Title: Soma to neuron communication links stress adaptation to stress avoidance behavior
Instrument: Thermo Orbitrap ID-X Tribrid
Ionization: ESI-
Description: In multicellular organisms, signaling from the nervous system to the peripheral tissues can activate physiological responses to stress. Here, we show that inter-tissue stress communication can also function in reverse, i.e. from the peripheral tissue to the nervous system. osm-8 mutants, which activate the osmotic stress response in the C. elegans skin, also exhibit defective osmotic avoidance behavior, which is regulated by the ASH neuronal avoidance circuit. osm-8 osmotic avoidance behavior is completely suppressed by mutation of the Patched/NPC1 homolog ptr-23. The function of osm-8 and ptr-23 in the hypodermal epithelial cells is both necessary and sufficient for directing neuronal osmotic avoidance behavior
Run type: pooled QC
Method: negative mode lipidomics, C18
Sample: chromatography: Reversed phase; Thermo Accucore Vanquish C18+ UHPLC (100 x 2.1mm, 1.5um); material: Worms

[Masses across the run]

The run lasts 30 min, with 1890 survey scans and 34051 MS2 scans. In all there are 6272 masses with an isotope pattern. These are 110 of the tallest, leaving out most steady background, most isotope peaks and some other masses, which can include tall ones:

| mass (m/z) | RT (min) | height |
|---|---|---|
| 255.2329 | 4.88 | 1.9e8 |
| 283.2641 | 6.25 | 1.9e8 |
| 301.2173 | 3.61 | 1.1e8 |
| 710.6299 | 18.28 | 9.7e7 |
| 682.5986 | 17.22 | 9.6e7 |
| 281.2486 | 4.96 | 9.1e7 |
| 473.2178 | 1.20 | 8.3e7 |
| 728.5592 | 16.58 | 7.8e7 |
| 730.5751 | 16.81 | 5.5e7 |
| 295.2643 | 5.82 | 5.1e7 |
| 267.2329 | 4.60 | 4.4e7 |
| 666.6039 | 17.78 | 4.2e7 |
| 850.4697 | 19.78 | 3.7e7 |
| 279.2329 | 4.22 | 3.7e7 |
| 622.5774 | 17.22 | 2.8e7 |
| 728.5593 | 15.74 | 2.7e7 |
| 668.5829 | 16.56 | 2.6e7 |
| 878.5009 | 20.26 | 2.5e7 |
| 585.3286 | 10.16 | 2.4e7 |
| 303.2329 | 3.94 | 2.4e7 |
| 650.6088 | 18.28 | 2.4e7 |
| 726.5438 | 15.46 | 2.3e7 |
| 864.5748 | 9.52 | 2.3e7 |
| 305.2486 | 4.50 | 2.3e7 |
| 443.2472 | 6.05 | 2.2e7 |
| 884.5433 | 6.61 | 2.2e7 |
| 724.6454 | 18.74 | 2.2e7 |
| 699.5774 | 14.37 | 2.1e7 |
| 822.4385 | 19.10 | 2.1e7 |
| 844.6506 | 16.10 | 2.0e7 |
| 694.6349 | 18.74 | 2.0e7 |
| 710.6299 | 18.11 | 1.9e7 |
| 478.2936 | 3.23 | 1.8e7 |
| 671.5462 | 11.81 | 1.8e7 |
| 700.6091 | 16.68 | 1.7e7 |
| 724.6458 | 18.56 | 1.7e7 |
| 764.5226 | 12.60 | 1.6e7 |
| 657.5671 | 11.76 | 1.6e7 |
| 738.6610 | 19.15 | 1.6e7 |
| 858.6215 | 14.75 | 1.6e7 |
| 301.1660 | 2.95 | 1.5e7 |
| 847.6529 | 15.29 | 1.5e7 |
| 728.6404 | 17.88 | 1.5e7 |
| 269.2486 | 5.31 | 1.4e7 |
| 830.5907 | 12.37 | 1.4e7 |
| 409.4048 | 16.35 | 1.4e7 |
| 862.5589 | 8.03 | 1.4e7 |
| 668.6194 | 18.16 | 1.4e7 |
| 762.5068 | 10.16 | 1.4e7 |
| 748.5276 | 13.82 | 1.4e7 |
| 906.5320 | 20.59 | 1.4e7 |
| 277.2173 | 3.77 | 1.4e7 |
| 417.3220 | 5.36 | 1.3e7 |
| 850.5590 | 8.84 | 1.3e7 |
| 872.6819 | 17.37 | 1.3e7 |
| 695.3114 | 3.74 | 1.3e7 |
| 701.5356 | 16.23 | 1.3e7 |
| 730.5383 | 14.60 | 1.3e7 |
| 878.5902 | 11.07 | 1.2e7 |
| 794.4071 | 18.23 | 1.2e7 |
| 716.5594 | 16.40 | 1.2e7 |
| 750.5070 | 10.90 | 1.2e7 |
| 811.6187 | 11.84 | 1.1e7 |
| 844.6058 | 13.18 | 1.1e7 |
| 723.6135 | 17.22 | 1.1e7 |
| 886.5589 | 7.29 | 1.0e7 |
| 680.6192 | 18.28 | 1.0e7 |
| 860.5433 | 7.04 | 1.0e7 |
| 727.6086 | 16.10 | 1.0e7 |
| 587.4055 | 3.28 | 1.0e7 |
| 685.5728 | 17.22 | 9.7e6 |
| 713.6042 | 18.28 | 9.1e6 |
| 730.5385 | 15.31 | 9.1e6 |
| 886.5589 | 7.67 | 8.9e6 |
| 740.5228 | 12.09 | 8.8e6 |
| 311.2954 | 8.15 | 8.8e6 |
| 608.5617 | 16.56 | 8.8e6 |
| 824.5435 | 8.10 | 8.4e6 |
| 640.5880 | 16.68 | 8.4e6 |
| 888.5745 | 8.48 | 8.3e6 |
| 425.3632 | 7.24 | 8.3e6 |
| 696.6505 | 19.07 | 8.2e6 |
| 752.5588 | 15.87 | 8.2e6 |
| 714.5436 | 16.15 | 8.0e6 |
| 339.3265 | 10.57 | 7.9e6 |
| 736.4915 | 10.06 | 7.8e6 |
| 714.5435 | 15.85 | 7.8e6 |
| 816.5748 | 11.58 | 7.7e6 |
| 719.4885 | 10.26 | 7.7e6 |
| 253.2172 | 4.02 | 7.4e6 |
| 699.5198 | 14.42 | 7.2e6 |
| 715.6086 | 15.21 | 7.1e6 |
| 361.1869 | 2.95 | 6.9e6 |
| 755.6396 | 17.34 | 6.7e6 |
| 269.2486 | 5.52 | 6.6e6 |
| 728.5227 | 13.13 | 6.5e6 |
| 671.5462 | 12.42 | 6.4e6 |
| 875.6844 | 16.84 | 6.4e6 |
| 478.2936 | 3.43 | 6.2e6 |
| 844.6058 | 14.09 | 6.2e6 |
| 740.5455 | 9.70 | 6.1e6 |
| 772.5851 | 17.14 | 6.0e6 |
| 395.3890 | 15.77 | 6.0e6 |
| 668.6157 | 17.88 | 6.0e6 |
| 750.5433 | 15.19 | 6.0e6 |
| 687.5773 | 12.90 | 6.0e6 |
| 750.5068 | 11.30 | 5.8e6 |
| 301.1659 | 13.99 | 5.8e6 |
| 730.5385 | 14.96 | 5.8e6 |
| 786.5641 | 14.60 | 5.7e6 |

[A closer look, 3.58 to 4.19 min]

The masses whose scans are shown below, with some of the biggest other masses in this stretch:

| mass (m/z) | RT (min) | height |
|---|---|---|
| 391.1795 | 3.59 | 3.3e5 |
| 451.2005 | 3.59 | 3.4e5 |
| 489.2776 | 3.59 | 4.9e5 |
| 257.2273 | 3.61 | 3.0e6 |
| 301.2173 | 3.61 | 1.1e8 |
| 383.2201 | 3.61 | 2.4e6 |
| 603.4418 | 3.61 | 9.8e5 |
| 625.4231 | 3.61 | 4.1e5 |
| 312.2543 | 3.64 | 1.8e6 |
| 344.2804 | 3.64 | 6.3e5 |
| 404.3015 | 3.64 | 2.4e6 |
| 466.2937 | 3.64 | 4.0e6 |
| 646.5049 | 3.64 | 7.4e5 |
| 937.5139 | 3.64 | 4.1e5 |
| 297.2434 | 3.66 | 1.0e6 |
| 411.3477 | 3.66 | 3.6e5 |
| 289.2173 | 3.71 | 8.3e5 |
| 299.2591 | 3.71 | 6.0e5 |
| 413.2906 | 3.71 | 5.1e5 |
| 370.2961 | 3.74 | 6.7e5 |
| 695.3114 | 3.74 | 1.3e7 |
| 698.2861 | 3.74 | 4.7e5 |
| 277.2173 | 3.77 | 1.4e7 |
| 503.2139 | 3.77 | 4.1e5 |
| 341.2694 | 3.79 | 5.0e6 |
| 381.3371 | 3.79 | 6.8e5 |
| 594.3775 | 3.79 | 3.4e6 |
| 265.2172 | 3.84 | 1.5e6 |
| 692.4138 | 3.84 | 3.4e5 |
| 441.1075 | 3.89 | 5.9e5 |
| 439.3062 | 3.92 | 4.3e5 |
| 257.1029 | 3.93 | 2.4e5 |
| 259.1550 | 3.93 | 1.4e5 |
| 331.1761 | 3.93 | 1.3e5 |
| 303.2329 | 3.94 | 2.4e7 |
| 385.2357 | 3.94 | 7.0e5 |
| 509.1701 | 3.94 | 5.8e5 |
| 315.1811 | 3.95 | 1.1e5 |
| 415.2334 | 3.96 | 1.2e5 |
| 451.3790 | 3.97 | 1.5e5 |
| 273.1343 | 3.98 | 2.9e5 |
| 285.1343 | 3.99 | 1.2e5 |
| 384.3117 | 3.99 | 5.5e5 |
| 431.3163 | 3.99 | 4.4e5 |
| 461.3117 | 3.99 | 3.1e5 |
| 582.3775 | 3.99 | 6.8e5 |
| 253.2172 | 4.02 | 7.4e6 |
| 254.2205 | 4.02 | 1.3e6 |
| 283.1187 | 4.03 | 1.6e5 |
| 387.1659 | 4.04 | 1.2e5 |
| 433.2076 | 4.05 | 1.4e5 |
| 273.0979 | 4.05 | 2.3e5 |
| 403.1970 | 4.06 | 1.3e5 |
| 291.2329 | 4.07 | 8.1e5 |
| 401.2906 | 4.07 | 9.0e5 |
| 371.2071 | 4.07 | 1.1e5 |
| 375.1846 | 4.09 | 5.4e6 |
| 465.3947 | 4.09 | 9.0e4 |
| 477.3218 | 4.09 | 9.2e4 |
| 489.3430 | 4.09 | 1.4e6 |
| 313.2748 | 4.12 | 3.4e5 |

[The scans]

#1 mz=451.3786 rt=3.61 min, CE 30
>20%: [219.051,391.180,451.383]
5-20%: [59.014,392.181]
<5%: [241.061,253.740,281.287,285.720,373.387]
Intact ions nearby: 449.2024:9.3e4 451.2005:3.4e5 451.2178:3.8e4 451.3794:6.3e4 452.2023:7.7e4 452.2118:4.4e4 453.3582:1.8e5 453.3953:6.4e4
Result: Tentative composition C28H51O4-. A better scan would help confirm this. Some main peaks are unassigned, so the spectrum may be mixed. The spectrum may be mixed.

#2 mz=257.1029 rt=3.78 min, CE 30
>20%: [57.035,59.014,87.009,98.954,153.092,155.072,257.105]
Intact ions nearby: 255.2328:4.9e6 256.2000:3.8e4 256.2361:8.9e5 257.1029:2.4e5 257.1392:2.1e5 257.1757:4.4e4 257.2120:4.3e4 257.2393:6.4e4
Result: The ion is C12H17O6-. (p = 0.99).
Peak formulas, by exact mass:
- m/z 57.035 C3H5O-
- m/z 59.014 C2H3O2-
- m/z 87.009 C3H3O3-
- m/z 153.092 C9H13O2-
- m/z 155.072 C8H11O3-
- m/z 257.105 C12H17O6- precursor

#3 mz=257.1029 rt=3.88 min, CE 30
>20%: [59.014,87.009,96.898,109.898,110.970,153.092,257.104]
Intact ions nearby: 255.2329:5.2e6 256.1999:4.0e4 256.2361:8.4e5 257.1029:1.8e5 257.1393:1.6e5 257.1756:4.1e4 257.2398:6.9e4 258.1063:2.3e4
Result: The ion is C12H17O6-. (p = 0.98).
Peak formulas, by exact mass:
- m/z 59.014 C2H3O2-
- m/z 87.009 C3H3O3-
- m/z 153.092 C9H13O2-
- m/z 257.104 C12H17O6- precursor

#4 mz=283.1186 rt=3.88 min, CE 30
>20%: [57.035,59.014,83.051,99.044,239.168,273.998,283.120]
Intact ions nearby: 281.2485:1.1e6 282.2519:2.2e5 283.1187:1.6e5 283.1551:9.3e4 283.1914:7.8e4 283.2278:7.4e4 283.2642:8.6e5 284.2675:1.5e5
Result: The ion is C14H19O6-. (p = 0.95).
Peak formulas, by exact mass:
- m/z 57.035 C3H5O-
- m/z 59.014 C2H3O2-
- m/z 83.051 C5H7O-
- m/z 99.044 C5H7O2-
- m/z 283.120 C14H19O6- precursor

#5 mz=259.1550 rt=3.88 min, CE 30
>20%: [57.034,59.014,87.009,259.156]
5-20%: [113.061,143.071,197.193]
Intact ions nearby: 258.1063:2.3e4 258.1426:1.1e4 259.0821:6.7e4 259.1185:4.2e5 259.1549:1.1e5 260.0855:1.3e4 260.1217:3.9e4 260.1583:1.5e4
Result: The ion is C13H23O5-. (p = 0.99).
Peak formulas, by exact mass:
- m/z 57.034 C3H5O-
- m/z 59.014 C2H3O2-
- m/z 87.009 C3H3O3-
- m/z 113.061 C6H9O2-
- m/z 143.071 C7H11O3-
- m/z 259.156 C13H23O5- precursor

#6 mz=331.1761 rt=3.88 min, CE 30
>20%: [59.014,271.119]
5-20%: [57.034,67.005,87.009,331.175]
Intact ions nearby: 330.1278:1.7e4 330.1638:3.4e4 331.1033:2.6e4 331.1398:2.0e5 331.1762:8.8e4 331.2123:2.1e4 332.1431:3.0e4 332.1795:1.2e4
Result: The ion is C16H27O7-. (p = 0.98).
Peak formulas, by exact mass:
- m/z 57.034 C3H5O-
- m/z 59.014 C2H3O2-
- m/z 87.009 C3H3O3-
- m/z 271.119 C13H19O6- (C3H8O lost)
- m/z 331.175 C16H27O7- precursor

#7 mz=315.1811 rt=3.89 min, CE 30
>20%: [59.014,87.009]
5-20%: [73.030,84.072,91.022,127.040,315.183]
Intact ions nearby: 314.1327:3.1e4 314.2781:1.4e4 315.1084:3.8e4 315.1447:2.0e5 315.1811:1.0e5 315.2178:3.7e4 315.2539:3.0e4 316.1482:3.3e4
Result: The ion is C16H27O6-. (p = 0.99).
Peak formulas, by exact mass:
- m/z 59.014 C2H3O2-
- m/z 73.030 C3H5O2-
- m/z 87.009 C3H3O3-
- m/z 127.040 C6H7O3-
- m/z 315.183 C16H27O6- precursor

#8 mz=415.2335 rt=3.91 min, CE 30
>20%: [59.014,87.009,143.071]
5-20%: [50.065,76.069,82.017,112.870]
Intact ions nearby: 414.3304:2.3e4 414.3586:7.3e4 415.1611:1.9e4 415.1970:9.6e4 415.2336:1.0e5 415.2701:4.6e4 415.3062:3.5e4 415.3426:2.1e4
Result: The ion is C21H35O8-. (p = 0.98).
Peak formulas, by exact mass:
- m/z 59.014 C2H3O2-
- m/z 87.009 C3H3O3-
- m/z 143.071 C7H11O3-

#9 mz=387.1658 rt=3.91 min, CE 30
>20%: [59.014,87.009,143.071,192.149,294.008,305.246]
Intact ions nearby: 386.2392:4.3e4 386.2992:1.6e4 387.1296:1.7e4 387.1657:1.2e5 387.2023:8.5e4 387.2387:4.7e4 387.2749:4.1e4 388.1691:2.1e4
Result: The ion is C18H27O9-. (p = 0.99).
Peak formulas, by exact mass:
- m/z 59.014 C2H3O2-
- m/z 87.009 C3H3O3-
- m/z 143.071 C7H11O3-

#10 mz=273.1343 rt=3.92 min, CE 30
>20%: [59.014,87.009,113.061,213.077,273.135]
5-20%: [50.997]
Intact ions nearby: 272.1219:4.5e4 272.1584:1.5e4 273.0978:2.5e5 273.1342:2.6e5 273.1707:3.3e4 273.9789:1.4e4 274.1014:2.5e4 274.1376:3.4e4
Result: The ion is C13H21O6-. (p = 0.99).
Peak formulas, by exact mass:
- m/z 59.014 C2H3O2-
- m/z 87.009 C3H3O3-
- m/z 113.061 C6H9O2-
- m/z 213.077 C10H13O5- (C3H8O lost)
- m/z 273.135 C13H21O6- precursor

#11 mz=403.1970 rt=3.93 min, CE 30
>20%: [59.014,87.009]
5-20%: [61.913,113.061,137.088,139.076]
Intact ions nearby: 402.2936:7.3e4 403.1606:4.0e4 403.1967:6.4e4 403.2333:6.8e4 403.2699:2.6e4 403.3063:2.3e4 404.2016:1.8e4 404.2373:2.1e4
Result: The ion is C19H31O9-. (p = 0.96).
Peak formulas, by exact mass:
- m/z 59.014 C2H3O2-
- m/z 87.009 C3H3O3-
- m/z 113.061 C6H9O2-
- m/z 139.076 C8H11O2-

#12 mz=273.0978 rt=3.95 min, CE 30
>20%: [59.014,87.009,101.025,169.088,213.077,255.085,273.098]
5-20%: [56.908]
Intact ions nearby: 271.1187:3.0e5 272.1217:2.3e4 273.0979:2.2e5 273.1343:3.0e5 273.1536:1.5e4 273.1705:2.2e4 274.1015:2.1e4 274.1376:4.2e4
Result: The ion is C12H17O7-. (p = 0.99).
Peak formulas, by exact mass:
- m/z 59.014 C2H3O2-
- m/z 87.009 C3H3O3-
- m/z 101.025 C4H5O3-
- m/z 213.077 C10H13O5- (C2H4O2 lost)
- m/z 273.098 C12H17O7- precursor

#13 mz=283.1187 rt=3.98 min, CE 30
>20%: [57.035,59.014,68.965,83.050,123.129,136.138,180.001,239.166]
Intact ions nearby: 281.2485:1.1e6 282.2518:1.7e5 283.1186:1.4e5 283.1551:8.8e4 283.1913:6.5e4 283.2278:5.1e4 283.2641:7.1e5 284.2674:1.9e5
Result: Tentative composition C14H19O6-. A better scan would help confirm this. The spectrum may be mixed.

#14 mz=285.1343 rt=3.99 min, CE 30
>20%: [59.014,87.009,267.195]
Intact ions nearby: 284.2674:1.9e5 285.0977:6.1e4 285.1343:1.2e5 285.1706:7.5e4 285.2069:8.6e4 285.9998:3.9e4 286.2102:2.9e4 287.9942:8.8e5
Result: Tentative composition C14H21O6-. (p = 0.57) The spectrum may be mixed.
Peak formulas, by exact mass:
- m/z 59.014 C2H3O2-
- m/z 87.009 C3H3O3-

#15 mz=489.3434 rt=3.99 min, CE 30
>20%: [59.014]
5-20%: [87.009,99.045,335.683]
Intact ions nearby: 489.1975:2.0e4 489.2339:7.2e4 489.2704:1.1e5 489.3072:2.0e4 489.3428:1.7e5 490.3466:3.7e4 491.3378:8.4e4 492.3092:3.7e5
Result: Tentative composition C26H49O8-. A better scan would help confirm this. (p = 0.78) The spectrum may be mixed.
Peak formulas, by exact mass:
- m/z 59.014 C2H3O2-
- m/z 87.009 C3H3O3-
- m/z 99.045 C5H7O2-

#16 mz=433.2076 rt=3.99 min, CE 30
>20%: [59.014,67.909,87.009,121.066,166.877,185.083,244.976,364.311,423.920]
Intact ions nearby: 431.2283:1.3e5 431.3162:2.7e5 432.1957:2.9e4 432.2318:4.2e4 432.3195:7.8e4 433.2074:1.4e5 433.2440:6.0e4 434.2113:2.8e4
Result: Tentative composition C20H33O10-.

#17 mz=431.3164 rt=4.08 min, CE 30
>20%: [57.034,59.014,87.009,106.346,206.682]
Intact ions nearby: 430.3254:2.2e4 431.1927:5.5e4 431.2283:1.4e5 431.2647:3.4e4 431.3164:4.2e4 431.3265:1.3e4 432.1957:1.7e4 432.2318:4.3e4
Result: The ion is C27H43O4-. (p = 0.92) The spectrum may be mixed.
Peak formulas, by exact mass:
- m/z 57.034 C3H5O-
- m/z 59.014 C2H3O2-
- m/z 87.009 C3H3O3-

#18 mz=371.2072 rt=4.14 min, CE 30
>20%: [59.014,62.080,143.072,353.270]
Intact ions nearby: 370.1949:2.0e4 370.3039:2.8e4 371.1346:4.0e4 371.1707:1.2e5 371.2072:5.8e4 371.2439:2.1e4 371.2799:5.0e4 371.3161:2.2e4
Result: Tentative composition C19H31O7-. (p = 0.90) The spectrum may be mixed.
Peak formulas, by exact mass:
- m/z 59.014 C2H3O2-
- m/z 143.072 C7H11O3-

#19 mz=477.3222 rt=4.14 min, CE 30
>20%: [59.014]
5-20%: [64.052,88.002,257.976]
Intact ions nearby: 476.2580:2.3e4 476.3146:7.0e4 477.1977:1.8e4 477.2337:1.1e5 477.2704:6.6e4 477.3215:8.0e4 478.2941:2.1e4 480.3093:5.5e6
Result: The ion is C28H45O6-. A better scan would help confirm this. (p = 0.92) The spectrum may be mixed.
Peak formulas, by exact mass:
- m/z 59.014 C2H3O2-

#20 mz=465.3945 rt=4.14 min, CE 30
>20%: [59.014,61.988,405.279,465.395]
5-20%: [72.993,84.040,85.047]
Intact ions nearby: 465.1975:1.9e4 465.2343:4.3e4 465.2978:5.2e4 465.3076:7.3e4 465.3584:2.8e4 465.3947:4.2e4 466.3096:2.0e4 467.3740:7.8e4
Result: No confident formula. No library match. The spectrum may be mixed.

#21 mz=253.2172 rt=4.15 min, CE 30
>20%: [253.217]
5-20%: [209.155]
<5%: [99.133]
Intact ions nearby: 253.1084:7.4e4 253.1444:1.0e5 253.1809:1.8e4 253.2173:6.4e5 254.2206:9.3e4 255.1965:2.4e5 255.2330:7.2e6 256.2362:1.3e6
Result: The ion is C16H29O2-. A better scan would help confirm this. (p = 0.98).
Peak formulas, by exact mass:
- m/z 209.155 C13H21O2- (C3H8 lost)
- m/z 253.217 C16H29O2- precursor

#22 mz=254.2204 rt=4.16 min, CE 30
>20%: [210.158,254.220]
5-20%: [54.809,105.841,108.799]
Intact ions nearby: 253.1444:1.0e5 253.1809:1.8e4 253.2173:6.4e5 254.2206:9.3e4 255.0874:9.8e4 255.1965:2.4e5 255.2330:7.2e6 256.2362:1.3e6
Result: The ion is C16H29O2-. The selected precursor is its M+1 isotope peak.

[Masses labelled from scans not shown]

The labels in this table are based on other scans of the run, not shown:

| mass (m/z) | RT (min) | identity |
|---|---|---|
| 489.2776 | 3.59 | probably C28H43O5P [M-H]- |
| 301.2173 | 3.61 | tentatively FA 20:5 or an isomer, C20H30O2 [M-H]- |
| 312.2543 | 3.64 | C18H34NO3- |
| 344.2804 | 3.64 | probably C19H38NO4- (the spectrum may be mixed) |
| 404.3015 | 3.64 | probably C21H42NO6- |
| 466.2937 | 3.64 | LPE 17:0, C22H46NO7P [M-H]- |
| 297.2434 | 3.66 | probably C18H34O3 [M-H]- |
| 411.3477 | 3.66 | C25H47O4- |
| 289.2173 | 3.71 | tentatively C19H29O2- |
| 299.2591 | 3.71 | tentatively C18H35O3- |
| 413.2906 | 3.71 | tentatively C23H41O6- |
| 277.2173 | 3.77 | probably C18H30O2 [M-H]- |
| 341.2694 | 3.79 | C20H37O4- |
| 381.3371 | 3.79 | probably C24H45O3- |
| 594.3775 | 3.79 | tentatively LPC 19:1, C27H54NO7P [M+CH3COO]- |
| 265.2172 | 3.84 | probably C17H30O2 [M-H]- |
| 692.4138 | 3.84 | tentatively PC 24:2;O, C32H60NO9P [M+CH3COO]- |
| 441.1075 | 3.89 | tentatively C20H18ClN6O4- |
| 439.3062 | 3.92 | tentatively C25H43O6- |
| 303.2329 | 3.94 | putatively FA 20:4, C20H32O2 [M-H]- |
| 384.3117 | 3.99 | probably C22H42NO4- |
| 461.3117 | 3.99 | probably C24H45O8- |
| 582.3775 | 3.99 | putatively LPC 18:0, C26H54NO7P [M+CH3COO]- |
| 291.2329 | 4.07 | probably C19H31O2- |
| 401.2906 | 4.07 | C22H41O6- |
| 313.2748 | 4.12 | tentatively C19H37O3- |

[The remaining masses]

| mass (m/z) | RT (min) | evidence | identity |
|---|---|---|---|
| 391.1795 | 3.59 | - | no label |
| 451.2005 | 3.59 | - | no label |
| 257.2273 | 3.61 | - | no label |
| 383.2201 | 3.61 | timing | probably [M-H+CH3COONa]- of the molecule that gives 301.2173 (tentatively FA 20:5 or an isomer) |
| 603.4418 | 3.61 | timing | probably [2M-H]- of the molecule that gives 301.2173 (tentatively FA 20:5 or an isomer) |
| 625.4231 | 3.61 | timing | probably [2M+Na-2H]- of the molecule that gives 301.2173 (tentatively FA 20:5 or an isomer) |
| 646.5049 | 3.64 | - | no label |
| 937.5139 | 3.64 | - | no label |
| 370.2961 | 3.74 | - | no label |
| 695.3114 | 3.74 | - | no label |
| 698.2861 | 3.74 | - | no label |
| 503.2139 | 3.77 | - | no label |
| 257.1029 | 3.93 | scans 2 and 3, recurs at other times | C12H17O6- (perhaps background, or a peak's tail) |
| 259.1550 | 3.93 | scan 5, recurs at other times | C13H23O5- (perhaps background, or a peak's tail) |
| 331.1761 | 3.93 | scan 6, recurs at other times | C16H27O7- (perhaps background, or a peak's tail) |
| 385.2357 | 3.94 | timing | probably [M-H+CH3COONa]- of the molecule that gives 303.2329 (putatively FA 20:4) |
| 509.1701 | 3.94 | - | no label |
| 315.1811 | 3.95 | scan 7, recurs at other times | C16H27O6- (perhaps background, or a peak's tail) |
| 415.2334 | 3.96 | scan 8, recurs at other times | C21H35O8- (perhaps background, or a peak's tail) |
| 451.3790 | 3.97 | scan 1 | tentatively C28H51O4- (the spectrum may be mixed) |
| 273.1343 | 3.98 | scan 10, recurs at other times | C13H21O6- (perhaps background, or a peak's tail) |
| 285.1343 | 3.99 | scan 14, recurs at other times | tentatively C14H21O6- (the spectrum may be mixed) (perhaps background, or a peak's tail) |
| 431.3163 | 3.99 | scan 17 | C27H43O4- (the spectrum may be mixed) |
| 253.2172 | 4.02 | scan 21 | probably C16H29O2- |
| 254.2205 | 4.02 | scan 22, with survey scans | probably an isotope peak of 253.2172 |
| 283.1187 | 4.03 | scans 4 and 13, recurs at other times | C14H19O6- (perhaps background, or a peak's tail) |
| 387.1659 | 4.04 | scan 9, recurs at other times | C18H27O9- (perhaps background, or a peak's tail) |
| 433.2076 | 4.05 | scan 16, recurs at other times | tentatively C20H33O10- (perhaps background, or a peak's tail) |
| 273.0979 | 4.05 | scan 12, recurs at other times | C12H17O7- (perhaps background, or a peak's tail) |
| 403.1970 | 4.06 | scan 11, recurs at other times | C19H31O9- (perhaps background, or a peak's tail) |
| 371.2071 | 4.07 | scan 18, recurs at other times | tentatively C19H31O7- (the spectrum may be mixed) (perhaps background, or a peak's tail) |
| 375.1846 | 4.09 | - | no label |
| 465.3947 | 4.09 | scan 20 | no label |
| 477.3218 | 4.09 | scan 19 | probably C28H45O6- (the spectrum may be mixed) |
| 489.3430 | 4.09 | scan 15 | tentatively C26H49O8- (the spectrum may be mixed) |

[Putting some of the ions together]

- At 3.61 min, 4 masses probably come from one molecule, tentatively FA 20:5 or an isomer (C20H30O2): 301.2173 [M-H]-, 383.2201 [M-H+CH3COONa]-, 603.4418 [2M-H]- and 625.4231 [2M+Na-2H]-.
- At 3.94 min, 2 masses probably come from one molecule, putatively FA 20:4 (C20H32O2): 303.2329 [M-H]- and 385.2357 [M-H+CH3COONa]-.